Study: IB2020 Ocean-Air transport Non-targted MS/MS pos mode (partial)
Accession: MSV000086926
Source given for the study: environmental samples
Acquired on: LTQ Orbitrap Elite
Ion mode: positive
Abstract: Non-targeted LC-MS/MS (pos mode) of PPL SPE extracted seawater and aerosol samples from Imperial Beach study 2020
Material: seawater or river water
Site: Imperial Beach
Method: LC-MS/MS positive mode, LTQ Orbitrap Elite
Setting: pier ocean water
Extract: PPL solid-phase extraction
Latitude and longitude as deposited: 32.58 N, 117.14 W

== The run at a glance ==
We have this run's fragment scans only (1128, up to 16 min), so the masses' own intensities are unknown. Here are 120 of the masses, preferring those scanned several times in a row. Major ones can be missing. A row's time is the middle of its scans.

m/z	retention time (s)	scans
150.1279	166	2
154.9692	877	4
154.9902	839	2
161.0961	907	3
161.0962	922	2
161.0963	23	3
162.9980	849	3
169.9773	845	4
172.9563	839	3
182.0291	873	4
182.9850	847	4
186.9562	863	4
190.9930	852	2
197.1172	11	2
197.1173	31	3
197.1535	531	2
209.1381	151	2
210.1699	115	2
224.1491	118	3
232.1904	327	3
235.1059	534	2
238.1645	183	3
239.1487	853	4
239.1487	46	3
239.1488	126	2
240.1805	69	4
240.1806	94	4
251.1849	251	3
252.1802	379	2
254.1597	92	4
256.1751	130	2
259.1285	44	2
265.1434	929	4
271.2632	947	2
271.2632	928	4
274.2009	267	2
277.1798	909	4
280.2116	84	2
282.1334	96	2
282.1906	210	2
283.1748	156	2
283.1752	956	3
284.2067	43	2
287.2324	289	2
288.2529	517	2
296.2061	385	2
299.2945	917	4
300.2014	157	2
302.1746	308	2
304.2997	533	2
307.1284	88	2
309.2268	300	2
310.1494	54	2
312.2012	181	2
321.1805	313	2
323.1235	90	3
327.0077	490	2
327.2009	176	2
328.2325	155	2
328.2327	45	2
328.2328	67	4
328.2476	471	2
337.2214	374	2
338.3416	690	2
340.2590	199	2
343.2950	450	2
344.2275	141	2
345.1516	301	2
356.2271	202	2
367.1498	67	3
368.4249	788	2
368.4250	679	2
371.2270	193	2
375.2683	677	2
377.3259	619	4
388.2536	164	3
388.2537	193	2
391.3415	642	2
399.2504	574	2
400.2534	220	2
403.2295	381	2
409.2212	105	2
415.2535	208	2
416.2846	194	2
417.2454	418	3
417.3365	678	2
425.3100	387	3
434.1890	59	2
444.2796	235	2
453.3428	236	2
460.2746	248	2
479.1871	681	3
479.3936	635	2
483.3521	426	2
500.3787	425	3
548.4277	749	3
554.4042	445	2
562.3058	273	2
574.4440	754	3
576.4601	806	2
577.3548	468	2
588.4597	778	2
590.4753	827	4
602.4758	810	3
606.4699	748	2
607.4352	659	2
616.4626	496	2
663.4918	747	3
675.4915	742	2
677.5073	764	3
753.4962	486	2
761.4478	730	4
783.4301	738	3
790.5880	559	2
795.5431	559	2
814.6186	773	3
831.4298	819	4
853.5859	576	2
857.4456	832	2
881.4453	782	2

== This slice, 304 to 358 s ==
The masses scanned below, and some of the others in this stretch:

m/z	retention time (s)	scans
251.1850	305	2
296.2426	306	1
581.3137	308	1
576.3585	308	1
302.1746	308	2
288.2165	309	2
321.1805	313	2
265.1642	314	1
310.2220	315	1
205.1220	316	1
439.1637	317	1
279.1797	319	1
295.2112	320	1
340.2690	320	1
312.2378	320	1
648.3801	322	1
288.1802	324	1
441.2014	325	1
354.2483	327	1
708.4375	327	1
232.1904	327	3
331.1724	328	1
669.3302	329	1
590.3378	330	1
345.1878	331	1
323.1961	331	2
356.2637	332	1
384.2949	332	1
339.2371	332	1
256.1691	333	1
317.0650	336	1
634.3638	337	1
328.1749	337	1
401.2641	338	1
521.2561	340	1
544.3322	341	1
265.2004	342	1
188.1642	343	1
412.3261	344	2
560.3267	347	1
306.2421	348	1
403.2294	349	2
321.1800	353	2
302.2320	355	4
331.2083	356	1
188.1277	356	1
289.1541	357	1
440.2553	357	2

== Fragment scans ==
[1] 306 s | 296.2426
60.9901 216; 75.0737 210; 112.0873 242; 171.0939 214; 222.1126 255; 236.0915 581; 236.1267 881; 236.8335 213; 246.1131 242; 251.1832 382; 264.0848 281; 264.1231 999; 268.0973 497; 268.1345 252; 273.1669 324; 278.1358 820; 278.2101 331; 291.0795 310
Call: The ion is C14H34NO5+. This scan alone may not settle the call.

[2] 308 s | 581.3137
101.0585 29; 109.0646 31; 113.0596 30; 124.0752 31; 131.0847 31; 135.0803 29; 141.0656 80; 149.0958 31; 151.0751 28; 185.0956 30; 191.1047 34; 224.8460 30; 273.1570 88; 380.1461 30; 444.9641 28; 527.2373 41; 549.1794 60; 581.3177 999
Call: Low-mass fragments fit 151.0751 C9H11O2+, 149.0958 C10H13O+, 141.0656 C6H9N2O2+, 135.0803 C9H11O+, 131.0847 C10H11+, 124.0752 C7H10NO+, 113.0596 C6H9O2+, 109.0646 C7H9O+.

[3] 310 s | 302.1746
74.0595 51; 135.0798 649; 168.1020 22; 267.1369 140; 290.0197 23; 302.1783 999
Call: Precursor loses H2O + NH3 to 267.1369. Formula candidates: C18H24NO3+ 0.81. Top candidate: [M+H]+ of C18H23NO3. If C18H24NO3+: peaks explained: 267.1369 C18H19O2+, 135.0798 C9H11O+, 74.0595 C3H8NO+.

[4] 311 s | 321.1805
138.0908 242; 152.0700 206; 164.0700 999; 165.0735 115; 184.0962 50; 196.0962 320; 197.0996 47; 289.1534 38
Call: The ion is C17H25N2O4+. This scan alone may not settle the call.
Peak assignments: 138.0908 C8H12NO+ | 152.0700 C8H10NO2+ | 164.0700 C9H10NO2+ | 184.0962 C9H14NO3+ | 196.0962 C10H14NO3+

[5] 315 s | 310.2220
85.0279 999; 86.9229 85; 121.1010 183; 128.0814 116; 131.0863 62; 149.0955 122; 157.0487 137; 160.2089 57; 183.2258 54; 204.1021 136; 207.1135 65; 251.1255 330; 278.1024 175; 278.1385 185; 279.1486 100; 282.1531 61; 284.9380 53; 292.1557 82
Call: Low-mass fragments fit 128.0814 C5H10N3O+, 85.0279 C4H5O2+.

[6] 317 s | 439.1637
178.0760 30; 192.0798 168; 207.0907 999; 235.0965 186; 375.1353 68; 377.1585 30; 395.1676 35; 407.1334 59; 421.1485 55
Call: Likely formula C22H23ClN6O2 ([M+H]+, ion C22H24ClN6O2+). Class: Azoles.
Peak assignments: 192.0798 C14H10N+ | 207.0907 C14H11N2+ | 235.0965 C14H11N4+
Possible structures for C22H23ClN6O2 [M+H]+ (probability): CCCC(O)c1nc(Cl)c(CO)n1Cc1ccc(-c2ccccc2-c2nn[nH]n2)cc1 (0.18) | CC(O)CCc1nc(Cl)c(CO)n1Cc1ccc(-c2ccccc2-c2nn[nH]n2)cc1 (0.13) | CCCCc1nc(Cl)c(C(O)O)n1Cc1ccc(-c2ccccc2-c2nn[nH]n2)cc1 (0.06) | not listed (0.63)

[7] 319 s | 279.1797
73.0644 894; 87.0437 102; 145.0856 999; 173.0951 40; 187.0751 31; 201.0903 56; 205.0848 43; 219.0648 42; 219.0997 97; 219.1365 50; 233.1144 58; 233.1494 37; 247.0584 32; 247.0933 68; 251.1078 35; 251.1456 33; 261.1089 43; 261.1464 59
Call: Likely formula C13H26O6 ([M+H]+, ion C13H27O6+). This scan alone may not settle the call.
Peak assignments: 73.0644 C4H9O+ | 87.0437 C4H7O2+ | 145.0856 C7H13O3+

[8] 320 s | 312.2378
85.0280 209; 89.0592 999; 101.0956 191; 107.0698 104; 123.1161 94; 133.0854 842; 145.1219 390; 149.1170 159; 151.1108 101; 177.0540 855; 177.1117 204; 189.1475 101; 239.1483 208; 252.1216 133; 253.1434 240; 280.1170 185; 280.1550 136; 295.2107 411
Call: Likely formula C14H30O6 ([M+NH4]+, ion C14H34NO6+).
Peak assignments: 85.0280 C4H5O2+ | 89.0592 C4H9O2+ | 101.0956 C6H13O+ | 107.0698 C4H11O3+ | 123.1161 C9H15+ | 133.0854 C6H13O3+ | 145.1219 C8H17O2+ | 149.1170 C7H17O3+ | 151.1108 C10H15O+ | 239.1483 C10H23O6+ (C4H11N lost) | 295.2107 C14H31O6+ (NH3 lost)
Possible structures for C14H30O6 [M+NH4]+ (probability): 2-[2-[2-[2-(2-butoxyethoxy)ethoxy]ethoxy]ethoxy]ethanol, CCCCOCCOCCOCCOCCOCCO (0.38) | CC(C)COCCOCCOCCOCCOCCO (0.04) | not listed (0.58)

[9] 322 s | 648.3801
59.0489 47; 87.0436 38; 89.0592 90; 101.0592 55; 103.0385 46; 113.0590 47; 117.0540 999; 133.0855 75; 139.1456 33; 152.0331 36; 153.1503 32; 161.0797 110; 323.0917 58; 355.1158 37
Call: Likely formula C28H54O15 ([M+NH4]+, ion C28H58NO15+). Class: Carboxylic acids and derivatives.
Peak assignments: 59.0489 C3H7O+ | 89.0592 C4H9O2+ | 101.0592 C5H9O2+ | 103.0385 C4H7O3+ | 113.0590 C6H9O2+ | 117.0540 C5H9O3+ | 133.0855 C6H13O3+ | 161.0797 C7H13O4+
Possible structures for C28H54O15 [M+NH4]+ (probability): CCOC(=O)CCOCCOCCOCCOCCOCCOCCOCCOCCOCCOCCOCC(=O)OC (0.11) | COC(=O)CCOCCOCCOCCOCCOCCOCCOCCOCCOCCOCCOCCC(=O)OC (0.07) | COC(=O)COCCOCCOCCOCCOCCOCCOCCOCCOCCOCCOCCOCC1CO1 (in silico) (0.06) | CCOC(=O)CCOCCOCCOCCOCCOCCOCCOCCOCCOCCOCCOCCC(=O)O (0.04) | not listed (0.72)

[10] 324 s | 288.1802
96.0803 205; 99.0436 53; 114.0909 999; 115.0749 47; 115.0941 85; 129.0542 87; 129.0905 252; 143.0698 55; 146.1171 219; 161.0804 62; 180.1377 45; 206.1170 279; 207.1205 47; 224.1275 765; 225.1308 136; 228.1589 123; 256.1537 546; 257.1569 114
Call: Likely formula C14H25NO5 ([M+H]+, ion C14H26NO5+).
Peak assignments: 96.0803 C6H10N+ | 99.0436 C5H7O2+ | 114.0909 C6H12NO+ | 115.0749 C6H11O2+ | 129.0542 C6H9O3+ | 129.0905 C7H13O2+ | 143.0698 C7H11O3+ | 146.1171 C7H16NO2+ | 161.0804 C7H13O4+ | 180.1377 C11H18NO+ | 206.1170 C12H16NO2+ | 224.1275 C12H18NO3+ | 228.1589 C12H22NO3+ (C2H4O2 lost) | 256.1537 C13H22NO4+ (CH4O lost)
Possible structures for C14H25NO5 [M+H]+ (probability): COC(=O)CCCCCNC(=O)CCCCCC(=O)O (in silico) (0.10) | COC(=O)CCCCCNC(=O)CCCCC(=O)OC (in silico) (0.05) | not listed (0.85)

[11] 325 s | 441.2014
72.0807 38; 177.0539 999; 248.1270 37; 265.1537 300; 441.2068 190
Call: Likely formula C24H28N2O6 ([M+H]+, ion C24H29N2O6+).
Peak assignments: 177.0539 C10H9O3+ | 265.1537 C14H21N2O3+

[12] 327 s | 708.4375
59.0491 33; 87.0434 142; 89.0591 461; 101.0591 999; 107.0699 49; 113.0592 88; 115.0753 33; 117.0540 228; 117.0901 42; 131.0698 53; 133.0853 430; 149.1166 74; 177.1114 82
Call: Likely formula C31H62O16 ([M+NH4]+, ion C31H66NO16+).
Peak assignments: 87.0434 C4H7O2+ | 89.0591 C4H9O2+ | 101.0591 C5H9O2+ | 107.0699 C4H11O3+ | 113.0592 C6H9O2+ | 117.0540 C5H9O3+ | 117.0901 C6H13O2+ | 131.0698 C6H11O3+ | 133.0853 C6H13O3+ | 149.1166 C7H17O3+ | 177.1114 C8H17O4+
Possible structures for C31H62O16 [M+NH4]+ (probability): CCOC(=O)CCOCCOCCOCCOCCOCCOCCOCCOCCOCCOCCOCCOCCOCCO (in silico) (0.14) | OCCOCCOCCOCCOCCOCCOCCOCCOCCOCCOCCOCCOCCOCCOCC1CO1 (0.04) | CCC(=O)OCCOCCOCCOCCOCCOCCOCCOCCOCCOCCOCCOCCOCCOCCO (in silico) (0.03) | not listed (0.79)

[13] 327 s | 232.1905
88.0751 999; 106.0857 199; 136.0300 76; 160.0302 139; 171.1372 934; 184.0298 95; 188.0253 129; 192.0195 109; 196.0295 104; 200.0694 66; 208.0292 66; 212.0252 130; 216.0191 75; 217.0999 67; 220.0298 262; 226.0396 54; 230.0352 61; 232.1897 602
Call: Best ion formula, uncertain: C12H26NO3+. This spectrum alone may not be enough to confirm it.
Peak assignments: 88.0751 C4H10NO+ | 106.0857 C4H12NO2+ | 171.1372 C10H19O2+ (C2H7NO lost) | 232.1897 precursor
Possible structures for C12H25NO3 [M+H]+ (probability): N,N-bis(2-hydroxyethyl)octanamide, CCCCCCCC(=O)N(CCO)CCO (0.31) | not listed (0.69)

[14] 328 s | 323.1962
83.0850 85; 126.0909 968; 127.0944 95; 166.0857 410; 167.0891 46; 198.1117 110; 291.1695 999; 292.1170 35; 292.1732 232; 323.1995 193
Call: Likely formula C17H26N2O4 ([M+H]+, ion C17H27N2O4+).
Peak assignments: 83.0850 C6H11+ | 126.0909 C7H12NO+ | 166.0857 C9H12NO2+ | 198.1117 C10H16NO3+ | 291.1695 C16H23N2O3+ (CH4O lost)

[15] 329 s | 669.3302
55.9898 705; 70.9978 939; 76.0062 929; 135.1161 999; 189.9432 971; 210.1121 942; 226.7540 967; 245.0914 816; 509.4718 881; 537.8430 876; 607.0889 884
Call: The ion is C28H54NaO16+. This ion alone may not settle the call.

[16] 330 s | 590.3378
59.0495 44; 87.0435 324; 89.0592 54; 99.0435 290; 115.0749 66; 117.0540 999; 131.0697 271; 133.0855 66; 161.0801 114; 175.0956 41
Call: Likely formula C25H48O14 ([M+NH4]+, ion C25H52NO14+).
Peak assignments: 59.0495 C3H7O+ | 87.0435 C4H7O2+ | 89.0592 C4H9O2+ | 99.0435 C5H7O2+ | 115.0749 C6H11O2+ | 117.0540 C5H9O3+ | 131.0697 C6H11O3+ | 133.0855 C6H13O3+ | 161.0801 C7H13O4+ | 175.0956 C8H15O4+
Possible structures for C25H48O14 [M+NH4]+ (probability): COC(=O)CCOCCOCCOCCOCCOCCOCCOCCOCCOCCOCCC(=O)O (0.26) | CC(=O)OCCOCCOCCOCCOCCOCCOCCOCCOCCOCCOCCC(=O)O (0.05) | COC(=O)CCOCCOCCOCCOCCOCCOCCOCCOCCOCCOCC(=O)OC (0.03) | not listed (0.66)

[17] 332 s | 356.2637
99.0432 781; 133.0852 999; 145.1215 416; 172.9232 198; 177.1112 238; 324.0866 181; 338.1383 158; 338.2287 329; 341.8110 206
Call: Low-mass fragments fit 145.1215 C8H17O2+, 133.0852 C6H13O3+, 99.0432 C5H7O2+. Commonly read as 133.0852 (polyethylene glycol unit), though other structures fit.

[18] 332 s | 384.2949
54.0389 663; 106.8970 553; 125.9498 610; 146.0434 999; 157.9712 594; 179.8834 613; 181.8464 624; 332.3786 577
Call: The ion is C18H42NO7+. This scan alone may not settle the call.

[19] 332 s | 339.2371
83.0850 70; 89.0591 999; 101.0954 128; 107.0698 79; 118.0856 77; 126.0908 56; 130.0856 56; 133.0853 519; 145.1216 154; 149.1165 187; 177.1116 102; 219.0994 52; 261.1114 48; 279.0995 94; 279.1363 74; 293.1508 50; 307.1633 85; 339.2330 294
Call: Tentatively CCCCOCCOCCOCCOCCOCCOCCO (C16H34O7, [M+H]+).
Peak assignments: 83.0850 C6H11+ | 89.0591 C4H9O2+ | 101.0954 C6H13O+ | 107.0698 C4H11O3+ | 133.0853 C6H13O3+ | 145.1216 C8H17O2+ | 149.1165 C7H17O3+ | 177.1116 C8H17O4+ | 339.2330 precursor
Possible structures for C16H34O7 [M+H]+ (probability): CCCCOCCOCCOCCOCCOCCOCCO (0.62) | CCC(C)C(O)COCCOCCOCCOCCOCCO (0.04) | not listed (0.34)

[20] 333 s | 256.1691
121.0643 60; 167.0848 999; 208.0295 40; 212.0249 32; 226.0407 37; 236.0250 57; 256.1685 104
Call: The ion is C17H22NO+. Class: Benzene and substituted derivatives.
Peak assignments: 121.0643 C8H9O+ | 167.0848 C13H11+ (C4H11NO lost) | 256.1685 precursor

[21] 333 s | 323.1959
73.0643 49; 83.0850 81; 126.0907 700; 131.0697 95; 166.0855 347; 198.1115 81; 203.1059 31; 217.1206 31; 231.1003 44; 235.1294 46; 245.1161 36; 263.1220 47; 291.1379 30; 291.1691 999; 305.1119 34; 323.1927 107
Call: The ion is C17H27N2O4+. This scan alone may not settle the call.
Peak assignments: 73.0643 C4H9O+ | 83.0850 C6H11+ | 126.0907 C7H12NO+ | 131.0697 C6H11O3+ | 166.0855 C9H12NO2+ | 198.1115 C10H16NO3+ | 231.1003 C14H15O3+ | 291.1691 C16H23N2O3+ (CH4O lost) | 323.1927 precursor

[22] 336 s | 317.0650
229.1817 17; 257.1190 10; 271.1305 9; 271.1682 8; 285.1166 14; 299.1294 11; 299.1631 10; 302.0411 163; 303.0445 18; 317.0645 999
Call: The ion is C16H13O7+.
Peak assignments: 302.0411 C15H10O7+• | 317.0645 precursor

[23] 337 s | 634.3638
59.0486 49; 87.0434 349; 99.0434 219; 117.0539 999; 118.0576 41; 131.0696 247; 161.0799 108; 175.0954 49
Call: Likely formula C27H52O15 ([M+NH4]+, ion C27H56NO15+).
Peak assignments: 59.0486 C3H7O+ | 87.0434 C4H7O2+ | 99.0434 C5H7O2+ | 117.0539 C5H9O3+ | 131.0696 C6H11O3+ | 161.0799 C7H13O4+ | 175.0954 C8H15O4+
Possible structures for C27H52O15 [M+NH4]+ (probability): COC(=O)CCOCCOCCOCCOCCOCCOCCOCCOCCOCCOCCOCCC(=O)O (0.23) | COC(=O)CCOCCOCCOCCOCCOCCOCCOCCOCCOCCOCCOCC(=O)OC (0.20) | CC(=O)OCCOCCOCCOCCOCCOCCOCCOCCOCCOCCOCCOCCC(=O)O (0.06) | not listed (0.51)

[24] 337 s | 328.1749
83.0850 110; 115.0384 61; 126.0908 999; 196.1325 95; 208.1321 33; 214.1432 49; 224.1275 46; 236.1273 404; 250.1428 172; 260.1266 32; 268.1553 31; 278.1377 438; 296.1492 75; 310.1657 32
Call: The ion is C16H26NO6+.
Peak assignments: 83.0850 C6H11+ | 115.0384 C5H7O3+ | 126.0908 C7H12NO+ | 196.1325 C11H18NO2+ | 214.1432 C11H20NO3+ | 224.1275 C12H18NO3+ | 236.1273 C13H18NO3+ (C3H8O3 lost) | 250.1428 C14H20NO3+ (C2H6O3 lost) | 278.1377 C15H20NO4+

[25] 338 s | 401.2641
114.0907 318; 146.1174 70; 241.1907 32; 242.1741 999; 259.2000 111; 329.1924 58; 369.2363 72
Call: Tentatively COC(=O)CCCCCNC(=O)CCCCC(=O)NCCCCCC(=O)OC or a related isomer (C20H36N2O6, [M+H]+).
Peak assignments: 114.0907 C6H12NO+ | 146.1174 C7H16NO2+ | 242.1741 C13H24NO3+ | 259.2000 C13H27N2O3+ | 369.2363 C19H33N2O5+ (CH4O lost)

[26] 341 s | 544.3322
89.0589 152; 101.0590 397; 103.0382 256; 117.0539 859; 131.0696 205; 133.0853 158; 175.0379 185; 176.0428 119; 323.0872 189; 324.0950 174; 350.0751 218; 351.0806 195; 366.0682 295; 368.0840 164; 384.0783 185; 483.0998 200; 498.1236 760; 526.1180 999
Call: Best ion formula, uncertain: C24H50NO12+. Much of the strong signal is not assigned to this ion.

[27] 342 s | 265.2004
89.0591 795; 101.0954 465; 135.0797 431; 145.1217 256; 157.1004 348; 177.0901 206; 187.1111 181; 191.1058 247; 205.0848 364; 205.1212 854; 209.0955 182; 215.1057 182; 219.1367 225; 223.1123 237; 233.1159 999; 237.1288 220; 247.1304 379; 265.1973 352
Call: Best ion formula, uncertain: C13H29O5+. This scan alone may not settle the call.

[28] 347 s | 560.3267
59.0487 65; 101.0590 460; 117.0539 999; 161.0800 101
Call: Likely formula C24H46O13 ([M+NH4]+, ion C24H50NO13+).
Peak assignments: 59.0487 C3H7O+ | 101.0590 C5H9O2+ | 117.0539 C5H9O3+ | 161.0800 C7H13O4+
Possible structures for C24H46O13 [M+NH4]+ (probability): CCOC(=O)CCOCCOCCOCCOCCOCCOCCOCCOCCOCC(=O)OC (0.10) | COC(=O)CCCOCCOCCOCCOCCOCCOCCOCCOCCOCC(=O)OC (in silico) (0.04) | COC(=O)COCCOCCOCCOCCOCCOCCOCCOCCOCCOCC(C)=O (in silico) (0.03) | not listed (0.83)

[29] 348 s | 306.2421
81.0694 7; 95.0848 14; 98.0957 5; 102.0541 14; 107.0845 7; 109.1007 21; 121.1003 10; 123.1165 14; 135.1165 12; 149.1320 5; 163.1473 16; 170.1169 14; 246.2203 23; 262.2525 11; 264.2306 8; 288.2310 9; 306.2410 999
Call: The ion is C19H32NO2+.
Peak assignments: 81.0694 C6H9+ | 95.0848 C7H11+ | 98.0957 C6H12N+ | 102.0541 C4H8NO2+ | 107.0845 C8H11+ | 109.1007 C8H13+ | 121.1003 C9H13+ | 123.1165 C9H15+ | 135.1165 C10H15+ | 149.1320 C11H17+ | 163.1473 C12H19+ | 170.1169 C9H16NO2+ | 246.2203 C17H28N+ (C2H4O2 lost) | 262.2525 C18H32N+ (CO2 lost) | 264.2306 C17H30NO+ (C2H2O lost) | 288.2310 C19H30NO+ (H2O lost) | 306.2410 precursor

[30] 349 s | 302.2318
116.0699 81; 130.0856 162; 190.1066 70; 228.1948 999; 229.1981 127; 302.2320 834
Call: The ion is C16H32NO4+.
Peak assignments: 116.0699 C5H10NO2+ | 130.0856 C6H12NO2+ | 190.1066 C8H16NO4+ | 228.1948 C13H26NO2+ (C3H6O2 lost) | 302.2320 precursor

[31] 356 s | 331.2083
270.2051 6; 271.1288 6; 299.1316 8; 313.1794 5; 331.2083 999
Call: Best ion formula, uncertain: C15H32NaO6+. Possibly formed in the source.

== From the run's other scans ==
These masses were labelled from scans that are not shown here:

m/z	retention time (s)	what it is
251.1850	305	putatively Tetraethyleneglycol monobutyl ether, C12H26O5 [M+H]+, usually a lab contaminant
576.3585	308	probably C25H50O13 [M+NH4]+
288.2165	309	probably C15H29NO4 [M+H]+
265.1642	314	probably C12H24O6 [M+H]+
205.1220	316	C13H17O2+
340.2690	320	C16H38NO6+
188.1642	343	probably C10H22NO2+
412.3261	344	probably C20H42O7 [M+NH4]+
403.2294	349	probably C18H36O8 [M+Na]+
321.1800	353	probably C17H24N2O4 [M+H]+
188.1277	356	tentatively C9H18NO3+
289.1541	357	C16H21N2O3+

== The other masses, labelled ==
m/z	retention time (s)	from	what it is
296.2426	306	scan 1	probably C14H34NO5+
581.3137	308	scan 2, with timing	probably [M+Na]+ of the molecule that gives 576.3585 (C25H50O13)
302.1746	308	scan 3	unassigned
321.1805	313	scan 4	probably C17H25N2O4+
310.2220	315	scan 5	unassigned
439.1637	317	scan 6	probably C22H23ClN6O2 [M+H]+
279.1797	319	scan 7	probably C13H26O6 [M+H]+
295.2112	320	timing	probably [M+H]+ of the molecule that gives 312.2378 (C14H30O6)
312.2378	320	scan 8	probably C14H30O6 [M+NH4]+
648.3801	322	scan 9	probably C28H54O15 [M+NH4]+
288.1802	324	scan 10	probably C14H25NO5 [M+H]+
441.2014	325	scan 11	probably C24H28N2O6 [M+H]+
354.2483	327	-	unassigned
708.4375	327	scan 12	probably C31H62O16 [M+NH4]+
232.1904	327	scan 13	tentatively C12H26NO3+
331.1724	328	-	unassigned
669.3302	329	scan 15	probably C28H54NaO16+
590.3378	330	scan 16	probably C25H48O14 [M+NH4]+
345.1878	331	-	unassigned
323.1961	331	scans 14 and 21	probably C17H26N2O4 [M+H]+
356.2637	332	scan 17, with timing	probably [M+NH4]+ of the molecule that gives 339.2371 (tentatively CCCCOCCOCCOCCOCCOCCOCCO), usually a lab contaminant
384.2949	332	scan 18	probably C18H42NO7+
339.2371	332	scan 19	tentatively CCCCOCCOCCOCCOCCOCCOCCO, C16H34O7 [M+H]+, usually a lab contaminant
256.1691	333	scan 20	C17H22NO+
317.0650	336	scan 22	C16H13O7+
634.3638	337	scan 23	probably C27H52O15 [M+NH4]+
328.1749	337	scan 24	C16H26NO6+
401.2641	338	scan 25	tentatively COC(=O)CCCCCNC(=O)CCCCC(=O)NCCCCCC(=O)OC or an isomer, C20H36N2O6 [M+H]+, usually a lab contaminant
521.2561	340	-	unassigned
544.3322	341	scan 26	tentatively C24H50NO12+ (the spectrum may be mixed)
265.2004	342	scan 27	tentatively C13H29O5+
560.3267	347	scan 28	probably C24H46O13 [M+NH4]+
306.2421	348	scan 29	C19H32NO2+
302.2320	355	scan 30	C16H32NO4+
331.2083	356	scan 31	tentatively C15H32NaO6+
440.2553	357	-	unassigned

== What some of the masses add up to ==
- At 308 s, 2 masses probably come from one molecule, C25H50O13: 576.3585 [M+NH4]+ and 581.3137 [M+Na]+.
- At 320 s, 2 masses probably come from one molecule, C14H30O6: 312.2378 [M+NH4]+ and 295.2112 [M+H]+.
- At 332 s, 2 masses probably come from one molecule, tentatively CCCCOCCOCCOCCOCCOCCOCCO (C16H34O7), usually a lab contaminant: 339.2371 [M+H]+ and 356.2637 [M+NH4]+.